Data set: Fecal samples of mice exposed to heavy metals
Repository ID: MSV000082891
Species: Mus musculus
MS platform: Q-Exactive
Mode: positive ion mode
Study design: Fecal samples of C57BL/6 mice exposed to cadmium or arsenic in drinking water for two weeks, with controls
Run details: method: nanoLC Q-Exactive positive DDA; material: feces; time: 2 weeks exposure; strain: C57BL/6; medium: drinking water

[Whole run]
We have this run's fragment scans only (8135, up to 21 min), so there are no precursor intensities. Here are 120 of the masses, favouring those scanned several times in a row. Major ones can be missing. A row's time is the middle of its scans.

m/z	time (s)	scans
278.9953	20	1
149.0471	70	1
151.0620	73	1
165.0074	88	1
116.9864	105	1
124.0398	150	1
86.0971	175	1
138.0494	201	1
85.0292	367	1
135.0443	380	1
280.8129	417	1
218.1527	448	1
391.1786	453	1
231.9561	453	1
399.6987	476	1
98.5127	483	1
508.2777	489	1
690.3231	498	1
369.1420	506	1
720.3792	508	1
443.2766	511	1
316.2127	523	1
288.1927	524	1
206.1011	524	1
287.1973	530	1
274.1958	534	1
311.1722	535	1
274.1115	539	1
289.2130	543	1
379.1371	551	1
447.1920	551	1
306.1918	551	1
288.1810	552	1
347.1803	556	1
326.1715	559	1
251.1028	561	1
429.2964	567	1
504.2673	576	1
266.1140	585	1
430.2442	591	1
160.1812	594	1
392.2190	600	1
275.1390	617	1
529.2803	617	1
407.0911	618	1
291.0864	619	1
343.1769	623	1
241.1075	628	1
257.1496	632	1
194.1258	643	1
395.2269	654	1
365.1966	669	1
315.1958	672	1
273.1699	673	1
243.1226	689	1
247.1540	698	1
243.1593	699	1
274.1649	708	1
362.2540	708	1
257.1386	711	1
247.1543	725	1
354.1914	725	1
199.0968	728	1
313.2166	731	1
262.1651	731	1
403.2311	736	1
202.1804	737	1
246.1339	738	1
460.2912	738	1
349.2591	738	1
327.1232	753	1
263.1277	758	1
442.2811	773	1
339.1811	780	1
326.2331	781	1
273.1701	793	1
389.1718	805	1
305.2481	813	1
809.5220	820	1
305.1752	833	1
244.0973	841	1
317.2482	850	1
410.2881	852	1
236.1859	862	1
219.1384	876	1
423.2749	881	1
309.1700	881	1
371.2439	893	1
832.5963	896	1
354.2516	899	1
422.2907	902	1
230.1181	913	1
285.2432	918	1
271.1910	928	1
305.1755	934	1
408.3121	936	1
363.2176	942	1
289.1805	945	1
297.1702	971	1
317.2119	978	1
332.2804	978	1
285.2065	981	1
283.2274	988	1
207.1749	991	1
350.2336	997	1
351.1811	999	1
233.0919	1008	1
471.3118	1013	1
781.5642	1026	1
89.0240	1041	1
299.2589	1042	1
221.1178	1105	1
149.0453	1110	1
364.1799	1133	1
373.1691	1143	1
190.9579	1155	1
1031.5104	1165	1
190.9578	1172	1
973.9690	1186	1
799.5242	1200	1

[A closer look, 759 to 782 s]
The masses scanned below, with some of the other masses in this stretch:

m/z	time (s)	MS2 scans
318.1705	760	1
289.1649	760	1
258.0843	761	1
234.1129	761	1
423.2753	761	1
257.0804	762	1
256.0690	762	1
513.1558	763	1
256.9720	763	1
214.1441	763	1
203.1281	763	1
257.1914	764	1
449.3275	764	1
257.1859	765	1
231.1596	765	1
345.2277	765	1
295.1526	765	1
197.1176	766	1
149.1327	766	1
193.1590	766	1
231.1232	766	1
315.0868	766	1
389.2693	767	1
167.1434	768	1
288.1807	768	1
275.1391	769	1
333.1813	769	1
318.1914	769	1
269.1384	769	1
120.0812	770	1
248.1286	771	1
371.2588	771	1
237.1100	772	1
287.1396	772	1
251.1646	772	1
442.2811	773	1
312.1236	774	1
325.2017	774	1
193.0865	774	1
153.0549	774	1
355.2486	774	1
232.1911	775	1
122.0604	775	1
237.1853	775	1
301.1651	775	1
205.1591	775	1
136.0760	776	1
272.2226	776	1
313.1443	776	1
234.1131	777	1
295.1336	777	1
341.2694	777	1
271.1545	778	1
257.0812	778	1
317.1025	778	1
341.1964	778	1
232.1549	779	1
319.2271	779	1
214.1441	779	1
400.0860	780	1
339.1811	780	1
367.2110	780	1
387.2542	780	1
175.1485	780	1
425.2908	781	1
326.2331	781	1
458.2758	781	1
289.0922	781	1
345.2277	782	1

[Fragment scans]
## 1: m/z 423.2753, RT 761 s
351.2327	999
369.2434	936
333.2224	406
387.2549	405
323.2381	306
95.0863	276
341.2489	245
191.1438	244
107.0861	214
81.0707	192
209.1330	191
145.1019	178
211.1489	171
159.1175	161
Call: C24H39O6+; most likely C24H38O6 as [M+H]+. No structure assigned. Confidence 0.86. Class: Steroids and steroid derivatives.
Annotated peaks: m/z 387.2549 C24H35O4+ loss of 2 H2O | m/z 369.2434 C24H33O3+ loss of 3 H2O | m/z 351.2327 C24H31O2+ | m/z 341.2489 C23H33O2+ | m/z 333.2224 C24H29O+ | m/z 323.2381 C23H31O+ | m/z 211.1489 C16H19+ | m/z 209.1330 C16H17+ | m/z 191.1438 C13H19O+ | m/z 159.1175 C12H15+ | m/z 145.1019 C11H13+ | m/z 107.0861 C8H11+ | m/z 95.0863 C7H11+ | m/z 81.0707 C6H9+
Ranked candidates for C24H38O6 [M+H]+: CC(CCC(=O)O)C1CCC2C3C(O)CC4CC(O)CCC4(C)C3C(=O)C(O)C12C, p=16% | CC(CCC(=O)O)C1CCC2C3C(=O)C(O)C4CC(O)CCC4(C)C3CC(O)C12C, p=13% | something else, p=71%

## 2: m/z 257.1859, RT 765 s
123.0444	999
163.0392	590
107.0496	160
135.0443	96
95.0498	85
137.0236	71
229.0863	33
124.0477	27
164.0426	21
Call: By mass alone: 95.0498 C6H7O+.

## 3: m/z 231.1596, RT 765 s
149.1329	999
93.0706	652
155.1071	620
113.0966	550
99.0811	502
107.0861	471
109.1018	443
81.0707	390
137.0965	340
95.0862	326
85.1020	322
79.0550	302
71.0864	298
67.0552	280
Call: C12H23O4+; most likely C12H22O4 as [M+H]+. No structure assigned. Confidence 0.96.
Annotated peaks: m/z 155.1071 C9H15O2+ loss of C3H8O2 | m/z 149.1329 C11H17+ | m/z 137.0965 C9H13O+ | m/z 113.0966 C7H13O+ loss of C5H10O3 | m/z 109.1018 C8H13+ loss of C4H10O4 | m/z 107.0861 C8H11+ | m/z 99.0811 C6H11O+ loss of C6H12O3 | m/z 95.0862 C7H11+ loss of C5H12O4 | m/z 93.0706 C7H9+ | m/z 85.1020 C6H13+ loss of C6H10O4 | m/z 81.0707 C6H9+ loss of C6H14O4 | m/z 79.0550 C6H7+ | m/z 71.0864 C5H11+ loss of C7H12O4 | m/z 67.0552 C5H7+ loss of C7H16O4

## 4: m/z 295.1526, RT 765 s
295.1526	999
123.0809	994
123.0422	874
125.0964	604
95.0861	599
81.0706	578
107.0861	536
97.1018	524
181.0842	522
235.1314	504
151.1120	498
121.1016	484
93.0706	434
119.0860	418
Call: Ion formula C14H24NaO5+; adduct and structure open. Another ion of the same compound would help confirm this. Confidence 0.95.
Annotated peaks: m/z 295.1526 C14H24NaO5+ (precursor) | m/z 235.1314 C12H20NaO3+ loss of C2H4O2 | m/z 181.0842 C8H14NaO3+ loss of C6H10O2 | m/z 151.1120 C10H15O+ loss of C4H9NaO4 | m/z 125.0964 C8H13O+ loss of C6H11NaO4 | m/z 123.0809 C8H11O+ loss of C6H13NaO4 | m/z 123.0422 C5H8NaO2+ loss of C9H16O3 | m/z 121.1016 C9H13+ loss of C5H11NaO5 | m/z 119.0860 C9H11+ | m/z 107.0861 C8H11+ loss of C6H13NaO5 | m/z 97.1018 C7H13+ loss of C7H11NaO5 | m/z 95.0861 C7H11+ | m/z 93.0706 C7H9+ | m/z 81.0706 C6H9+

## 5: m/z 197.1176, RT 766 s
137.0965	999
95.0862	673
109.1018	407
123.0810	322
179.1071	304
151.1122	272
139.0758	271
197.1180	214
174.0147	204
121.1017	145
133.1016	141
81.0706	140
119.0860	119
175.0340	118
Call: Ion formula C11H17O3+; adduct and structure open. Confidence 1.00.
Annotated peaks: m/z 197.1180 C11H17O3+ (precursor) | m/z 179.1071 C11H15O2+ loss of H2O | m/z 151.1122 C10H15O+ loss of CH2O2 | m/z 139.0758 C8H11O2+ loss of C3H6O | m/z 137.0965 C9H13O+ loss of C2H4O2 | m/z 133.1016 C10H13+ loss of CH2O2 + H2O | m/z 123.0810 C8H11O+ loss of C3H6O2 | m/z 121.1017 C9H13+ loss of C2H4O3 | m/z 119.0860 C9H11+ loss of C2H6O3 | m/z 109.1018 C8H13+ loss of C3H4O3 | m/z 95.0862 C7H11+ loss of C4H6O3 | m/z 81.0706 C6H9+ loss of C5H8O3

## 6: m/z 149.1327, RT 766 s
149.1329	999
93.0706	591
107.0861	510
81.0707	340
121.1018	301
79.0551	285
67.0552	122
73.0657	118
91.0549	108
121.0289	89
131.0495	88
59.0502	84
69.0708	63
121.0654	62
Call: Ion formula C11H17+; adduct and structure open. Confidence 1.00.
Annotated peaks: m/z 149.1329 C11H17+ (precursor) | m/z 121.1018 C9H13+ loss of C2H4 | m/z 107.0861 C8H11+ loss of C3H6 | m/z 93.0706 C7H9+ loss of C4H8 | m/z 91.0549 C7H7+ loss of C4H10 | m/z 81.0707 C6H9+ loss of C5H8 | m/z 79.0551 C6H7+ loss of C5H10 | m/z 69.0708 C5H9+ loss of C6H8 | m/z 67.0552 C5H7+ loss of C6H10

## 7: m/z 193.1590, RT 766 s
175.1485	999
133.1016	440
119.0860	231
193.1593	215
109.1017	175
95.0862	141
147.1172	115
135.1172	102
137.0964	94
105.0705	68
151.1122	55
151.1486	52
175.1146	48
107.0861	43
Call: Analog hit: 12-Hydroxy lauric acid | O=C(O)CCCCCCCCCCCO | [M+H-2H2O]+ | delta +12.0000 | +C. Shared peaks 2, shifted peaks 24. That gives C13H21O+. The formula is firmer than the structure.
Annotated peaks: m/z 193.1593 C13H21O+ (precursor) | m/z 175.1485 C13H19+ loss of H2O | m/z 151.1486 C11H19+ loss of C2H2O | m/z 151.1122 C10H15O+ loss of C3H6 | m/z 147.1172 C11H15+ loss of C2H6O | m/z 137.0964 C9H13O+ loss of C4H8 | m/z 135.1172 C10H15+ loss of C3H6O | m/z 133.1016 C10H13+ loss of C3H8O | m/z 119.0860 C9H11+ loss of C4H10O | m/z 109.1017 C8H13+ loss of C5H8O | m/z 107.0861 C8H11+ loss of C5H10O | m/z 105.0705 C8H9+ loss of C5H12O | m/z 95.0862 C7H11+ loss of C6H10O

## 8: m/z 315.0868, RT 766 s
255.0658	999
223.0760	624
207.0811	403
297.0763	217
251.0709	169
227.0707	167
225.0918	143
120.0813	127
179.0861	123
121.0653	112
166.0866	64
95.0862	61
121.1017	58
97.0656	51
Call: Ion C17H15O6+; neutral C17H14O6, RDBE 11; structure open.
Annotated peaks: m/z 297.0763 C17H13O5+ loss of H2O | m/z 255.0658 C15H11O4+ loss of C2H4O2 | m/z 251.0709 C16H11O3+ loss of CH2O2 + H2O | m/z 227.0707 C14H11O3+ loss of C3H4O3 | m/z 225.0918 C15H13O2+ loss of C2H2O4 | m/z 223.0760 C15H11O2+ loss of C2H4O4 | m/z 207.0811 C15H11O+ loss of C2H4O5 | m/z 179.0861 C14H11+ loss of C3H4O6 | m/z 121.0653 C8H9O+ loss of C9H6O5 | m/z 97.0656 C6H9O+

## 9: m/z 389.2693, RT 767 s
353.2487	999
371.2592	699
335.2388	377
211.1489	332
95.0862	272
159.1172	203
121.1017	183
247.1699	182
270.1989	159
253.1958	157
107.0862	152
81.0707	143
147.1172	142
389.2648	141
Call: Ion formula C24H37O4+; adduct and structure open. Confidence 1.00. Class: Steroids and steroid derivatives.
Annotated peaks: m/z 371.2592 C24H35O3+ loss of H2O | m/z 353.2487 C24H33O2+ loss of 2 H2O | m/z 335.2388 C24H31O+ loss of 3 H2O | m/z 270.1989 C19H26O+• | m/z 253.1958 C19H25+ loss of C5H12O4 | m/z 247.1699 C16H23O2+ loss of C8H14O2 | m/z 211.1489 C16H19+ loss of C8H18O4 | m/z 159.1172 C12H15+ | m/z 147.1172 C11H15+ | m/z 121.1017 C9H13+ | m/z 107.0862 C8H11+ | m/z 95.0862 C7H11+ | m/z 81.0707 C6H9+

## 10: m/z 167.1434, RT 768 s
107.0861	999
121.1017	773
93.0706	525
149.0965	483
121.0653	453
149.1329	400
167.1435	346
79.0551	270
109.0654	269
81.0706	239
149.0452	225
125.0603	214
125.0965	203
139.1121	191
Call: Ion formula C11H19O+; adduct and structure open. Confidence 1.00.
Annotated peaks: m/z 167.1435 C11H19O+ (precursor) | m/z 149.1329 C11H17+ loss of H2O | m/z 139.1121 C9H15O+ loss of C2H4 | m/z 125.0965 C8H13O+ loss of C3H6 | m/z 121.1017 C9H13+ loss of C2H6O | m/z 109.0654 C7H9O+ loss of C4H10 | m/z 107.0861 C8H11+ loss of C3H8O | m/z 93.0706 C7H9+ loss of C4H10O | m/z 81.0706 C6H9+ loss of C5H10O | m/z 79.0551 C6H7+ loss of C5H12O

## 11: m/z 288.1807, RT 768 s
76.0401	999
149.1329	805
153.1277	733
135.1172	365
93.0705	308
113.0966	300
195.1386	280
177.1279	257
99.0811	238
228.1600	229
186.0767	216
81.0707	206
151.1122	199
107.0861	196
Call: C14H26NO5+; most likely C14H25NO5 as [M+H]+. No structure assigned. Confidence 0.79. Class: Carboxylic acids and derivatives.
Annotated peaks: m/z 228.1600 C12H22NO3+ loss of C2H4O2 | m/z 195.1386 C12H19O2+ loss of C2H7NO3 | m/z 186.0767 C8H12NO4+ loss of C6H14O | m/z 177.1279 C12H17O+ | m/z 153.1277 C10H17O+ loss of C4H9NO4 | m/z 151.1122 C10H15O+ loss of C4H11NO4 | m/z 149.1329 C11H17+ loss of C3H9NO5 | m/z 135.1172 C10H15+ loss of C4H11NO5 | m/z 113.0966 C7H13O+ loss of C7H13NO4 | m/z 107.0861 C8H11+ loss of C6H15NO5 | m/z 99.0811 C6H11O+ loss of C8H15NO4 | m/z 93.0705 C7H9+ loss of C7H17NO5 | m/z 81.0707 C6H9+ | m/z 76.0401 C2H6NO2+

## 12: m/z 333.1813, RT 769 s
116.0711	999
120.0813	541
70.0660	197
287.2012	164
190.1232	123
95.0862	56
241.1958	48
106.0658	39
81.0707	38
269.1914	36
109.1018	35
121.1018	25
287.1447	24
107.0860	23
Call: C18H25N2O4+; most likely C18H24N2O4 as [M+H]+. No structure assigned. Confidence 1.00. Class: Carboxylic acids and derivatives.
Annotated peaks: m/z 190.1232 C12H16NO+ loss of C6H9NO3 | m/z 120.0813 C8H10N+ | m/z 116.0711 C5H10NO2+ | m/z 95.0862 C7H11+ | m/z 70.0660 C4H8N+

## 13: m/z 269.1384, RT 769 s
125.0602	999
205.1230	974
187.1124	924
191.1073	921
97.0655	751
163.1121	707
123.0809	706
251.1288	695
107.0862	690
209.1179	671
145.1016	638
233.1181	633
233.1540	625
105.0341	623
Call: Ion formula C14H21O5+; adduct and structure open. Confidence 1.00.
Annotated peaks: m/z 251.1288 C14H19O4+ loss of H2O | m/z 233.1181 C14H17O3+ loss of 2 H2O | m/z 209.1179 C12H17O3+ loss of C2H4O2 | m/z 205.1230 C13H17O2+ loss of CH2O2 + H2O | m/z 191.1073 C12H15O2+ loss of C2H6O3 | m/z 187.1124 C13H15O+ | m/z 163.1121 C11H15O+ loss of C3H6O4 | m/z 145.1016 C11H13+ loss of C3H8O5 | m/z 125.0602 C7H9O2+ loss of C7H12O3 | m/z 123.0809 C8H11O+ loss of C6H10O4 | m/z 107.0862 C8H11+ loss of C6H10O5 | m/z 105.0341 C7H5O+ loss of C7H16O4 | m/z 97.0655 C6H9O+ loss of C8H12O4

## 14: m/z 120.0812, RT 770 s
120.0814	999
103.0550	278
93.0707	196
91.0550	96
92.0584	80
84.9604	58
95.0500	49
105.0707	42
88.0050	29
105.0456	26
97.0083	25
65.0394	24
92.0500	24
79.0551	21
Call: Ion formula C8H10N+; adduct and structure open. Confidence 1.00.
Annotated peaks: m/z 120.0814 C8H10N+ (precursor) | m/z 103.0550 C8H7+ loss of NH3 | m/z 93.0707 C7H9+ loss of HCN | m/z 92.0500 C6H6N+ loss of C2H4 | m/z 91.0550 C7H7+ loss of CH3N | m/z 79.0551 C6H7+ loss of C2H3N | m/z 65.0394 C5H5+ loss of C3H5N

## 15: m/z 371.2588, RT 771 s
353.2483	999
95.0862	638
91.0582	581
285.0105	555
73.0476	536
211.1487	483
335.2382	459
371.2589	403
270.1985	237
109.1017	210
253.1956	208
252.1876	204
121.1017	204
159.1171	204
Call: Ion formula C24H35O3+; adduct and structure open. Confidence 1.00.
Annotated peaks: m/z 371.2589 C24H35O3+ (precursor) | m/z 353.2483 C24H33O2+ loss of H2O | m/z 335.2382 C24H31O+ loss of 2 H2O | m/z 270.1985 C19H26O+• | m/z 253.1956 C19H25+ loss of C5H10O3 | m/z 252.1876 C19H24+• | m/z 211.1487 C16H19+ loss of C8H16O3 | m/z 159.1171 C12H15+ | m/z 121.1017 C9H13+ | m/z 109.1017 C8H13+ | m/z 95.0862 C7H11+

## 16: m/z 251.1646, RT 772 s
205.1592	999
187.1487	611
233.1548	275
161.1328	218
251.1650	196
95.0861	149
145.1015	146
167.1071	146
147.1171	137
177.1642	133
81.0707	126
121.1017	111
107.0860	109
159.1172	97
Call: Ion formula C15H23O3+; adduct and structure open. Confidence 1.00.
Annotated peaks: m/z 251.1650 C15H23O3+ (precursor) | m/z 233.1548 C15H21O2+ loss of H2O | m/z 205.1592 C14H21O+ loss of CH2O2 | m/z 187.1487 C14H19+ loss of CH2O2 + H2O | m/z 177.1642 C13H21+ loss of C2H2O3 | m/z 167.1071 C10H15O2+ loss of C5H8O | m/z 161.1328 C12H17+ loss of C3H6O3 | m/z 159.1172 C12H15+ loss of C3H8O3 | m/z 147.1171 C11H15+ loss of C4H8O3 | m/z 145.1015 C11H13+ loss of C4H10O3 | m/z 121.1017 C9H13+ loss of C6H10O3 | m/z 107.0860 C8H11+ loss of C7H12O3 | m/z 95.0861 C7H11+ loss of C8H12O3 | m/z 81.0707 C6H9+ loss of C9H14O3

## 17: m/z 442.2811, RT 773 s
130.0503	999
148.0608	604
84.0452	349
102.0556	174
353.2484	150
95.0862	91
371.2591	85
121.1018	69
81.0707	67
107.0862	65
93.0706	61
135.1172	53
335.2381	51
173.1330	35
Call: C23H40NO7+; most likely C23H39NO7 as [M+H]+. No structure assigned. Confidence 0.74. Class: Carboxylic acids and derivatives.
Annotated peaks: m/z 148.0608 C5H10NO4+ | m/z 135.1172 C10H15+ | m/z 130.0503 C5H8NO3+ | m/z 121.1018 C9H13+ | m/z 107.0862 C8H11+ | m/z 102.0556 C4H8NO2+ | m/z 95.0862 C7H11+ | m/z 93.0706 C7H9+ | m/z 84.0452 C4H6NO+ | m/z 81.0707 C6H9+

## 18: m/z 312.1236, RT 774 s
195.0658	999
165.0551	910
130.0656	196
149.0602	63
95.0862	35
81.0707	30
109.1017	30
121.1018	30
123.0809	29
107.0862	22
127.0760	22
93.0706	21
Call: Ion formula C18H18NO4+; adduct and structure open. Confidence 0.93.
Annotated peaks: m/z 195.0658 C10H11O4+ loss of C8H7N | m/z 165.0551 C9H9O3+ loss of C9H9NO | m/z 149.0602 C9H9O2+ loss of C9H9NO2 | m/z 130.0656 C9H8N+ loss of C9H10O4

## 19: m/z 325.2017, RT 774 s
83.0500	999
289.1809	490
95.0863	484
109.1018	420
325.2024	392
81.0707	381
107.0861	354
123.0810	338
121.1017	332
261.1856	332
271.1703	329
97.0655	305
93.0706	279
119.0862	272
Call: Ion formula C18H29O5+; adduct and structure open. Confidence 1.00.
Annotated peaks: m/z 325.2024 C18H29O5+ (precursor) | m/z 289.1809 C18H25O3+ loss of 2 H2O | m/z 271.1703 C18H23O2+ loss of 3 H2O | m/z 261.1856 C17H25O2+ loss of CH2O2 + H2O | m/z 123.0810 C8H11O+ | m/z 121.1017 C9H13+ | m/z 119.0862 C9H11+ | m/z 109.1018 C8H13+ | m/z 107.0861 C8H11+ | m/z 97.0655 C6H9O+ | m/z 95.0863 C7H11+ | m/z 93.0706 C7H9+ | m/z 83.0500 C5H7O+ | m/z 81.0707 C6H9+

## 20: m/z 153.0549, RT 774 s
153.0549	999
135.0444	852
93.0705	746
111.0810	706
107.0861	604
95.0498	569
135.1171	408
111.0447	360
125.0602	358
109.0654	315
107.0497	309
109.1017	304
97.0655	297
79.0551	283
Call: Ion formula C8H9O3+; adduct and structure open. Confidence 1.00.
Annotated peaks: m/z 153.0549 C8H9O3+ (precursor) | m/z 135.0444 C8H7O2+ loss of H2O | m/z 125.0602 C7H9O2+ loss of CO | m/z 111.0447 C6H7O2+ loss of C2H2O | m/z 109.0654 C7H9O+ loss of CO2 | m/z 107.0497 C7H7O+ loss of CH2O2 | m/z 97.0655 C6H9O+ loss of C2O2 | m/z 95.0498 C6H7O+ loss of C2H2O2 | m/z 79.0551 C6H7+ loss of C2H2O3

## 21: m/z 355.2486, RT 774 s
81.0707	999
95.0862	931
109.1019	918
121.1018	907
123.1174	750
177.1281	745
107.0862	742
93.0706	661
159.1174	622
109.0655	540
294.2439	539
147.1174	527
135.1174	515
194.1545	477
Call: C20H35O5+; most likely C20H34O5 as [M+H]+. No structure assigned. Confidence 0.70.
Annotated peaks: m/z 177.1281 C12H17O+ loss of C8H18O4 | m/z 159.1174 C12H15+ | m/z 147.1174 C11H15+ | m/z 135.1174 C10H15+ | m/z 123.1174 C9H15+ | m/z 121.1018 C9H13+ | m/z 109.1019 C8H13+ | m/z 109.0655 C7H9O+ | m/z 107.0862 C8H11+ | m/z 95.0862 C7H11+ | m/z 93.0706 C7H9+ | m/z 81.0707 C6H9+

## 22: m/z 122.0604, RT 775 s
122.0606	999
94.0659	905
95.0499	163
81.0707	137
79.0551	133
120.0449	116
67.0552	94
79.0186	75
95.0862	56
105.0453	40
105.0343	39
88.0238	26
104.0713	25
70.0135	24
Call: Ion formula C7H8NO+; adduct and structure open. Confidence 1.00.
Annotated peaks: m/z 122.0606 C7H8NO+ (precursor) | m/z 105.0343 C7H5O+ loss of NH3 | m/z 95.0499 C6H7O+ loss of HCN | m/z 94.0659 C6H8N+ loss of CO | m/z 79.0551 C6H7+ loss of HNCO | m/z 79.0186 C5H3O+ loss of C2H5N | m/z 67.0552 C5H7+ loss of C2HNO
Ranked candidates: Benzamide, NC(=O)c1ccccc1 as [M+H]+, p=17% | Gabaculine, NC1C=CC=C(C(=O)O)C1 as [M+H-H2O]+, p=7% | NC=C1C=CC=CC1=O as [M+H]+, p=3% | 6-aminocyclohexa-1,3-diene-1-carboxylic acid, NC1CC=CC=C1C(=O)O as [M+H-H2O]+, p=3% | something else, p=70%

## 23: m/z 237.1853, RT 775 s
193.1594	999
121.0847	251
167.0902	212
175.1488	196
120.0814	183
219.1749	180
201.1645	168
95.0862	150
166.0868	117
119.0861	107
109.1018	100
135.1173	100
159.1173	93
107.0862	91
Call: Formula only (level 4): ion C15H25O2+; adduct uncertain.
Annotated peaks: m/z 219.1749 C15H23O+ loss of H2O | m/z 201.1645 C15H21+ loss of 2 H2O | m/z 193.1594 C13H21O+ loss of C2H4O | m/z 175.1488 C13H19+ loss of C2H6O2 | m/z 159.1173 C12H15+ | m/z 135.1173 C10H15+ loss of C5H10O2 | m/z 119.0861 C9H11+ loss of C6H14O2 | m/z 109.1018 C8H13+ loss of C7H12O2 | m/z 107.0862 C8H11+ loss of C7H14O2 | m/z 95.0862 C7H11+ loss of C8H14O2

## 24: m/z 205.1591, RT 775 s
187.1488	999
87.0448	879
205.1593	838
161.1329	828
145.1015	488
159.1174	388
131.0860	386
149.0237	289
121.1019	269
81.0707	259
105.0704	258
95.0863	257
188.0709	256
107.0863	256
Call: Ion formula C14H21O+; adduct and structure open. Confidence 1.00.
Annotated peaks: m/z 205.1593 C14H21O+ (precursor) | m/z 187.1488 C14H19+ loss of H2O | m/z 161.1329 C12H17+ loss of C2H4O | m/z 159.1174 C12H15+ loss of C2H6O | m/z 145.1015 C11H13+ loss of C3H8O | m/z 131.0860 C10H11+ loss of C4H10O | m/z 121.1019 C9H13+ loss of C5H8O | m/z 107.0863 C8H11+ loss of C6H10O | m/z 105.0704 C8H9+ loss of C6H12O | m/z 95.0863 C7H11+ loss of C7H10O | m/z 81.0707 C6H9+ loss of C8H12O

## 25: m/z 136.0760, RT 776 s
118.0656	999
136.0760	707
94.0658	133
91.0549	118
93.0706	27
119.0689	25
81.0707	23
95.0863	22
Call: Ion formula C8H10NO+; adduct and structure open. Confidence 1.00.
Annotated peaks: m/z 136.0760 C8H10NO+ (precursor) | m/z 118.0656 C8H8N+ loss of H2O | m/z 94.0658 C6H8N+ loss of C2H2O | m/z 91.0549 C7H7+ loss of CH3NO

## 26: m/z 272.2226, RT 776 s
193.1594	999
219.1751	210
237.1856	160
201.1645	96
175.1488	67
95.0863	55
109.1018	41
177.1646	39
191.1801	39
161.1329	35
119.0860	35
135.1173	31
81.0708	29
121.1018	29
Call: Ion formula C15H30NO3+; adduct and structure open. Confidence 1.00.
Annotated peaks: m/z 237.1856 C15H25O2+ loss of H2O + NH3 | m/z 219.1751 C15H23O+ loss of 2 H2O + NH3 | m/z 201.1645 C15H21+ | m/z 193.1594 C13H21O+ | m/z 175.1488 C13H19+ | m/z 109.1018 C8H13+ loss of C7H17NO3 | m/z 95.0863 C7H11+ loss of C8H19NO3

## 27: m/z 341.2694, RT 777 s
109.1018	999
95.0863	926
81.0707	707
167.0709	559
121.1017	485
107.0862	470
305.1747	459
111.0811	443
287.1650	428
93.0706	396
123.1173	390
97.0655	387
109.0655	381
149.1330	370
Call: Ion formula C20H37O4+; adduct and structure open. Confidence 1.00.
Annotated peaks: m/z 167.0709 C9H11O3+ | m/z 149.1330 C11H17+ loss of C9H20O4 | m/z 123.1173 C9H15+ | m/z 121.1017 C9H13+ | m/z 111.0811 C7H11O+ | m/z 109.1018 C8H13+ | m/z 109.0655 C7H9O+ | m/z 107.0862 C8H11+ | m/z 97.0655 C6H9O+ | m/z 95.0863 C7H11+ | m/z 93.0706 C7H9+ | m/z 81.0707 C6H9+

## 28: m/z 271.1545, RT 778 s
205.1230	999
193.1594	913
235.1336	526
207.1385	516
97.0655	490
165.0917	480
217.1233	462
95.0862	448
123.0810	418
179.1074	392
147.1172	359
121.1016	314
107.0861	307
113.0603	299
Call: C14H23O5+; most likely C14H22O5 as [M+H]+. No structure assigned. Confidence 0.82.
Annotated peaks: m/z 235.1336 C14H19O3+ loss of 2 H2O | m/z 217.1233 C14H17O2+ loss of 3 H2O | m/z 207.1385 C13H19O2+ loss of CH2O2 + H2O | m/z 205.1230 C13H17O2+ | m/z 193.1594 C13H21O+ loss of CH2O4 | m/z 179.1074 C11H15O2+ loss of C3H8O3 | m/z 165.0917 C10H13O2+ loss of C4H10O3 | m/z 147.1172 C11H15+ loss of C3H8O5 | m/z 123.0810 C8H11O+ loss of C6H12O4 | m/z 121.1016 C9H13+ loss of C5H10O5 | m/z 113.0603 C6H9O2+ loss of C8H14O3 | m/z 107.0861 C8H11+ loss of C6H12O5 | m/z 97.0655 C6H9O+ loss of C8H14O4 | m/z 95.0862 C7H11+ loss of C7H12O5
Ranked candidates for C14H22O5 [M+H]+: CC1CCC2C(O)COC3OC4(C)CCC1C32OO4, p=9% | CC1C(O)OC2OC3(C)CCC4CCCC1C42OO3, p=4% | something else, p=87%

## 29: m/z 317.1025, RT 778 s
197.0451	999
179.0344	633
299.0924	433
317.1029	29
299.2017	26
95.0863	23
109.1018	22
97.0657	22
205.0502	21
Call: C17H17O6+; most likely C17H16O6 as [M+H]+. No structure assigned. Confidence 0.99.
Annotated peaks: m/z 317.1029 C17H17O6+ (precursor) | m/z 299.0924 C17H15O5+ loss of H2O | m/z 197.0451 C9H9O5+ loss of C8H8O | m/z 179.0344 C9H7O4+ loss of C8H10O2

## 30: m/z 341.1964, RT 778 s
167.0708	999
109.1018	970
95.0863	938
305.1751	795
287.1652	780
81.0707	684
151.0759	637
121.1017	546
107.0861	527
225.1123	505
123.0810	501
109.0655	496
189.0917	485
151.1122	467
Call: Ion formula C18H29O6+; adduct and structure open. Confidence 0.99.
Annotated peaks: m/z 305.1751 C18H25O4+ loss of 2 H2O | m/z 287.1652 C18H23O3+ loss of 3 H2O | m/z 225.1123 C12H17O4+ loss of C6H12O2 | m/z 167.0708 C9H11O3+ loss of C9H18O3 | m/z 151.1122 C10H15O+ loss of C8H14O5 | m/z 151.0759 C9H11O2+ loss of C9H18O4 | m/z 123.0810 C8H11O+ | m/z 121.1017 C9H13+ | m/z 109.1018 C8H13+ | m/z 109.0655 C7H9O+ | m/z 107.0861 C8H11+ | m/z 95.0863 C7H11+ | m/z 81.0707 C6H9+

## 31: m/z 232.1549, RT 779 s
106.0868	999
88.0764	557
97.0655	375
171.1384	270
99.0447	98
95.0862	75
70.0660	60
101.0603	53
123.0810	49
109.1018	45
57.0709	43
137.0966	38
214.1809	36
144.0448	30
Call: Ion formula C11H22NO4+; adduct and structure open. Confidence 0.99.
Annotated peaks: m/z 171.1384 C10H19O2+ loss of CH3NO2 | m/z 123.0810 C8H11O+ | m/z 109.1018 C8H13+ loss of C3H9NO4 | m/z 101.0603 C5H9O2+ loss of C6H13NO2 | m/z 99.0447 C5H7O2+ loss of C6H15NO2 | m/z 97.0655 C6H9O+ loss of C5H13NO3 | m/z 95.0862 C7H11+ loss of C4H11NO4 | m/z 57.0709 C4H9+ loss of C7H13NO4

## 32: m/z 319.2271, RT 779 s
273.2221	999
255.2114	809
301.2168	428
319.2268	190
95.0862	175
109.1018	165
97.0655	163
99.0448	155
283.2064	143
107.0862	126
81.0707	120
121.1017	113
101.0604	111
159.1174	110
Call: Ion formula C20H31O3+; adduct and structure open. Confidence 1.00.
Annotated peaks: m/z 319.2268 C20H31O3+ (precursor) | m/z 301.2168 C20H29O2+ loss of H2O | m/z 283.2064 C20H27O+ loss of 2 H2O | m/z 273.2221 C19H29O+ loss of CH2O2 | m/z 255.2114 C19H27+ loss of CH2O2 + H2O | m/z 159.1174 C12H15+ loss of C8H16O3 | m/z 121.1017 C9H13+ loss of C11H18O3 | m/z 109.1018 C8H13+ | m/z 107.0862 C8H11+ | m/z 101.0604 C5H9O2+ | m/z 99.0448 C5H7O2+ | m/z 97.0655 C6H9O+ | m/z 95.0862 C7H11+ | m/z 81.0707 C6H9+
Ranked candidates: Isosteviol, CC12CCC3C(CCC4C(C)(C(=O)O)CCCC34C)(CC1=O)C2 as [M+H]+, p=7% | CC1(C(=O)O)CCCC2(C)C3CCC4CC3(CCC12)CC4(O)CO as [M+H-H2O]+, p=6% | Steviol, C=C1CC23CCC4C(C)(C(=O)O)CCCC4(C)C2CCC1(O)C3 as [M+H]+, p=5% | something else, p=82%

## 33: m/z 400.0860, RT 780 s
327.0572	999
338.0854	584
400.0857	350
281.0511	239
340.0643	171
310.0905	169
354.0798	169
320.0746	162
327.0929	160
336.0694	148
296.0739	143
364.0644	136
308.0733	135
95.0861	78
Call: Losses from the precursor: 2 H2O to 364.0644, C2H4O2 to 340.0643, CH2O2 + H2O to 336.0694. By mass alone: 95.0861 C7H11+.

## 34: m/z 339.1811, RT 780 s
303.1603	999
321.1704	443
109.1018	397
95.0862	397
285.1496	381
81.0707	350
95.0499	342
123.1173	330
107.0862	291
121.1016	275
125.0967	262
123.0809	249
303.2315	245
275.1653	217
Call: Ion formula C18H27O6+; adduct and structure open. Confidence 1.00.
Annotated peaks: m/z 321.1704 C18H25O5+ loss of H2O | m/z 303.1603 C18H23O4+ loss of 2 H2O | m/z 285.1496 C18H21O3+ loss of 3 H2O | m/z 275.1653 C17H23O3+ loss of CH2O2 + H2O | m/z 125.0967 C8H13O+ | m/z 123.1173 C9H15+ | m/z 123.0809 C8H11O+ | m/z 121.1016 C9H13+ | m/z 109.1018 C8H13+ | m/z 107.0862 C8H11+ | m/z 95.0862 C7H11+ | m/z 95.0499 C6H7O+ | m/z 81.0707 C6H9+

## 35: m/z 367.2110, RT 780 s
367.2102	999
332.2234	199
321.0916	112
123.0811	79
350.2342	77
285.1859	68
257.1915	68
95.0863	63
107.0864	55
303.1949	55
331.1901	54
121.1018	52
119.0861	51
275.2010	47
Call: Losses from the precursor: 2 H2O to 331.1901, CH2O2 + H2O to 303.1949. By mass alone: 123.0811 C8H11O+, 121.1018 C9H13+, 119.0861 C9H11+, 107.0864 C8H11+, 95.0863 C7H11+.

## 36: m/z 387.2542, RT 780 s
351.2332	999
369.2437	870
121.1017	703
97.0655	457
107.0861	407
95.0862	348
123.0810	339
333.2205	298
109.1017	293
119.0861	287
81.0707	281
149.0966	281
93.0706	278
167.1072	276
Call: Ion formula C24H35O4+; adduct and structure open. Confidence 0.97. Class: Steroids and steroid derivatives. This scan alone may not settle the call.
Annotated peaks: m/z 369.2437 C24H33O3+ loss of H2O | m/z 351.2332 C24H31O2+ loss of 2 H2O | m/z 167.1072 C10H15O2+ | m/z 149.0966 C10H13O+ | m/z 123.0810 C8H11O+ | m/z 121.1017 C9H13+ | m/z 119.0861 C9H11+ | m/z 109.1017 C8H13+ | m/z 107.0861 C8H11+ | m/z 97.0655 C6H9O+ | m/z 95.0862 C7H11+ | m/z 93.0706 C7H9+ | m/z 81.0707 C6H9+

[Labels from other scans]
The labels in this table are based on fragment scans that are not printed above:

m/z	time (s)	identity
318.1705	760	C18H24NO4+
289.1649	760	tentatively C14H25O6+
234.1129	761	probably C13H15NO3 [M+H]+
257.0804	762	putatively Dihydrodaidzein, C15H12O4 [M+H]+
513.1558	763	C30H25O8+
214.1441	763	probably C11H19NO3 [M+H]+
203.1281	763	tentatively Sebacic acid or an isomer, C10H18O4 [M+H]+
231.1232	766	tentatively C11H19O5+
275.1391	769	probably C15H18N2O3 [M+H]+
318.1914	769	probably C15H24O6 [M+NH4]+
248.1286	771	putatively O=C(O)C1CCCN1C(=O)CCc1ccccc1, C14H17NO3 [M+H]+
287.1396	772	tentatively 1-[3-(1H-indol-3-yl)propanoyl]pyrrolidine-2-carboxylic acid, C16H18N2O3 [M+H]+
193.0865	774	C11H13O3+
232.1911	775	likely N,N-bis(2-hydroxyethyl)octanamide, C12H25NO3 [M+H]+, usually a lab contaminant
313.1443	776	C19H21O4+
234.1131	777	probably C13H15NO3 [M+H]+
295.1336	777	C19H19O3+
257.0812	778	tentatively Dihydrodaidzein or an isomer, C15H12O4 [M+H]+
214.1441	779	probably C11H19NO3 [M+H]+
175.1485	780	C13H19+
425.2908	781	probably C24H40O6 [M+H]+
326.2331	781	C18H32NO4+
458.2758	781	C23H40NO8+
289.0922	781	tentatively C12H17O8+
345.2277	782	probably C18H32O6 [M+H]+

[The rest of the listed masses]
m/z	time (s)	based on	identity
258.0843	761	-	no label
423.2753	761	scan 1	probably C24H38O6 [M+H]+
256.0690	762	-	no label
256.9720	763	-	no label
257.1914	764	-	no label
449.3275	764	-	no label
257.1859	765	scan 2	no label
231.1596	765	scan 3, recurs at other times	probably C12H22O4 [M+H]+ (perhaps background, or a peak's tail)
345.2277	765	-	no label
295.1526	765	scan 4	probably C14H24NaO5+
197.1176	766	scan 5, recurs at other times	C11H17O3+ (perhaps background, or a peak's tail)
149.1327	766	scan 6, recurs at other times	C11H17+ (perhaps background, or a peak's tail)
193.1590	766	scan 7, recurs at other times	C13H21O+ (perhaps background, or a peak's tail)
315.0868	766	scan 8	C17H15O6+
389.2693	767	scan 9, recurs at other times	C24H37O4+ (perhaps background, or a peak's tail)
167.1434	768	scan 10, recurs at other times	C11H19O+ (perhaps background, or a peak's tail)
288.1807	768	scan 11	probably C14H25NO5 [M+H]+
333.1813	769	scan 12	probably C18H24N2O4 [M+H]+
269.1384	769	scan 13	C14H21O5+
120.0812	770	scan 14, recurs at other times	C8H10N+ (perhaps background, or a peak's tail)
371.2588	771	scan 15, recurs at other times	C24H35O3+ (perhaps background, or a peak's tail)
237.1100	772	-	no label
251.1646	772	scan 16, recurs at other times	C15H23O3+ (perhaps background, or a peak's tail)
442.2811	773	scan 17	probably C23H39NO7 [M+H]+
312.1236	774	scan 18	C18H18NO4+
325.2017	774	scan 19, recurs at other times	C18H29O5+ (perhaps background, or a peak's tail)
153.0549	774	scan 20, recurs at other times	C8H9O3+ (perhaps background, or a peak's tail)
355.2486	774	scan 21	probably C20H34O5 [M+H]+
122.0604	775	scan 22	C7H8NO+
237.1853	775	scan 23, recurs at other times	C15H25O2+ (perhaps background, or a peak's tail)
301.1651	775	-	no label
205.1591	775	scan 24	C14H21O+
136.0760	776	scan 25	C8H10NO+
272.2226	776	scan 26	C15H30NO3+
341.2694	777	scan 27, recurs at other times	C20H37O4+ (perhaps background, or a peak's tail)
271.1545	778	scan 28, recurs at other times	probably C14H22O5 [M+H]+ (perhaps background, or a peak's tail)
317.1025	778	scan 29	probably C17H16O6 [M+H]+
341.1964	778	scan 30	C18H29O6+
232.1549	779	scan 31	C11H22NO4+
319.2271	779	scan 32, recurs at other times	C20H31O3+ (perhaps background, or a peak's tail)
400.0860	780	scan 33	no label
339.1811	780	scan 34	C18H27O6+, in a PEG-type series, so probably a contaminant
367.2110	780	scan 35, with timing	probably [M+Na]+ of the molecule that gives 345.2277 (C18H32O6)
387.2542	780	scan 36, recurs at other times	probably C24H35O4+ (perhaps background, or a peak's tail)

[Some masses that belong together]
- At 782 s, 2 masses probably come from one molecule, C18H32O6: 345.2277 [M+H]+ and 367.2110 [M+Na]+.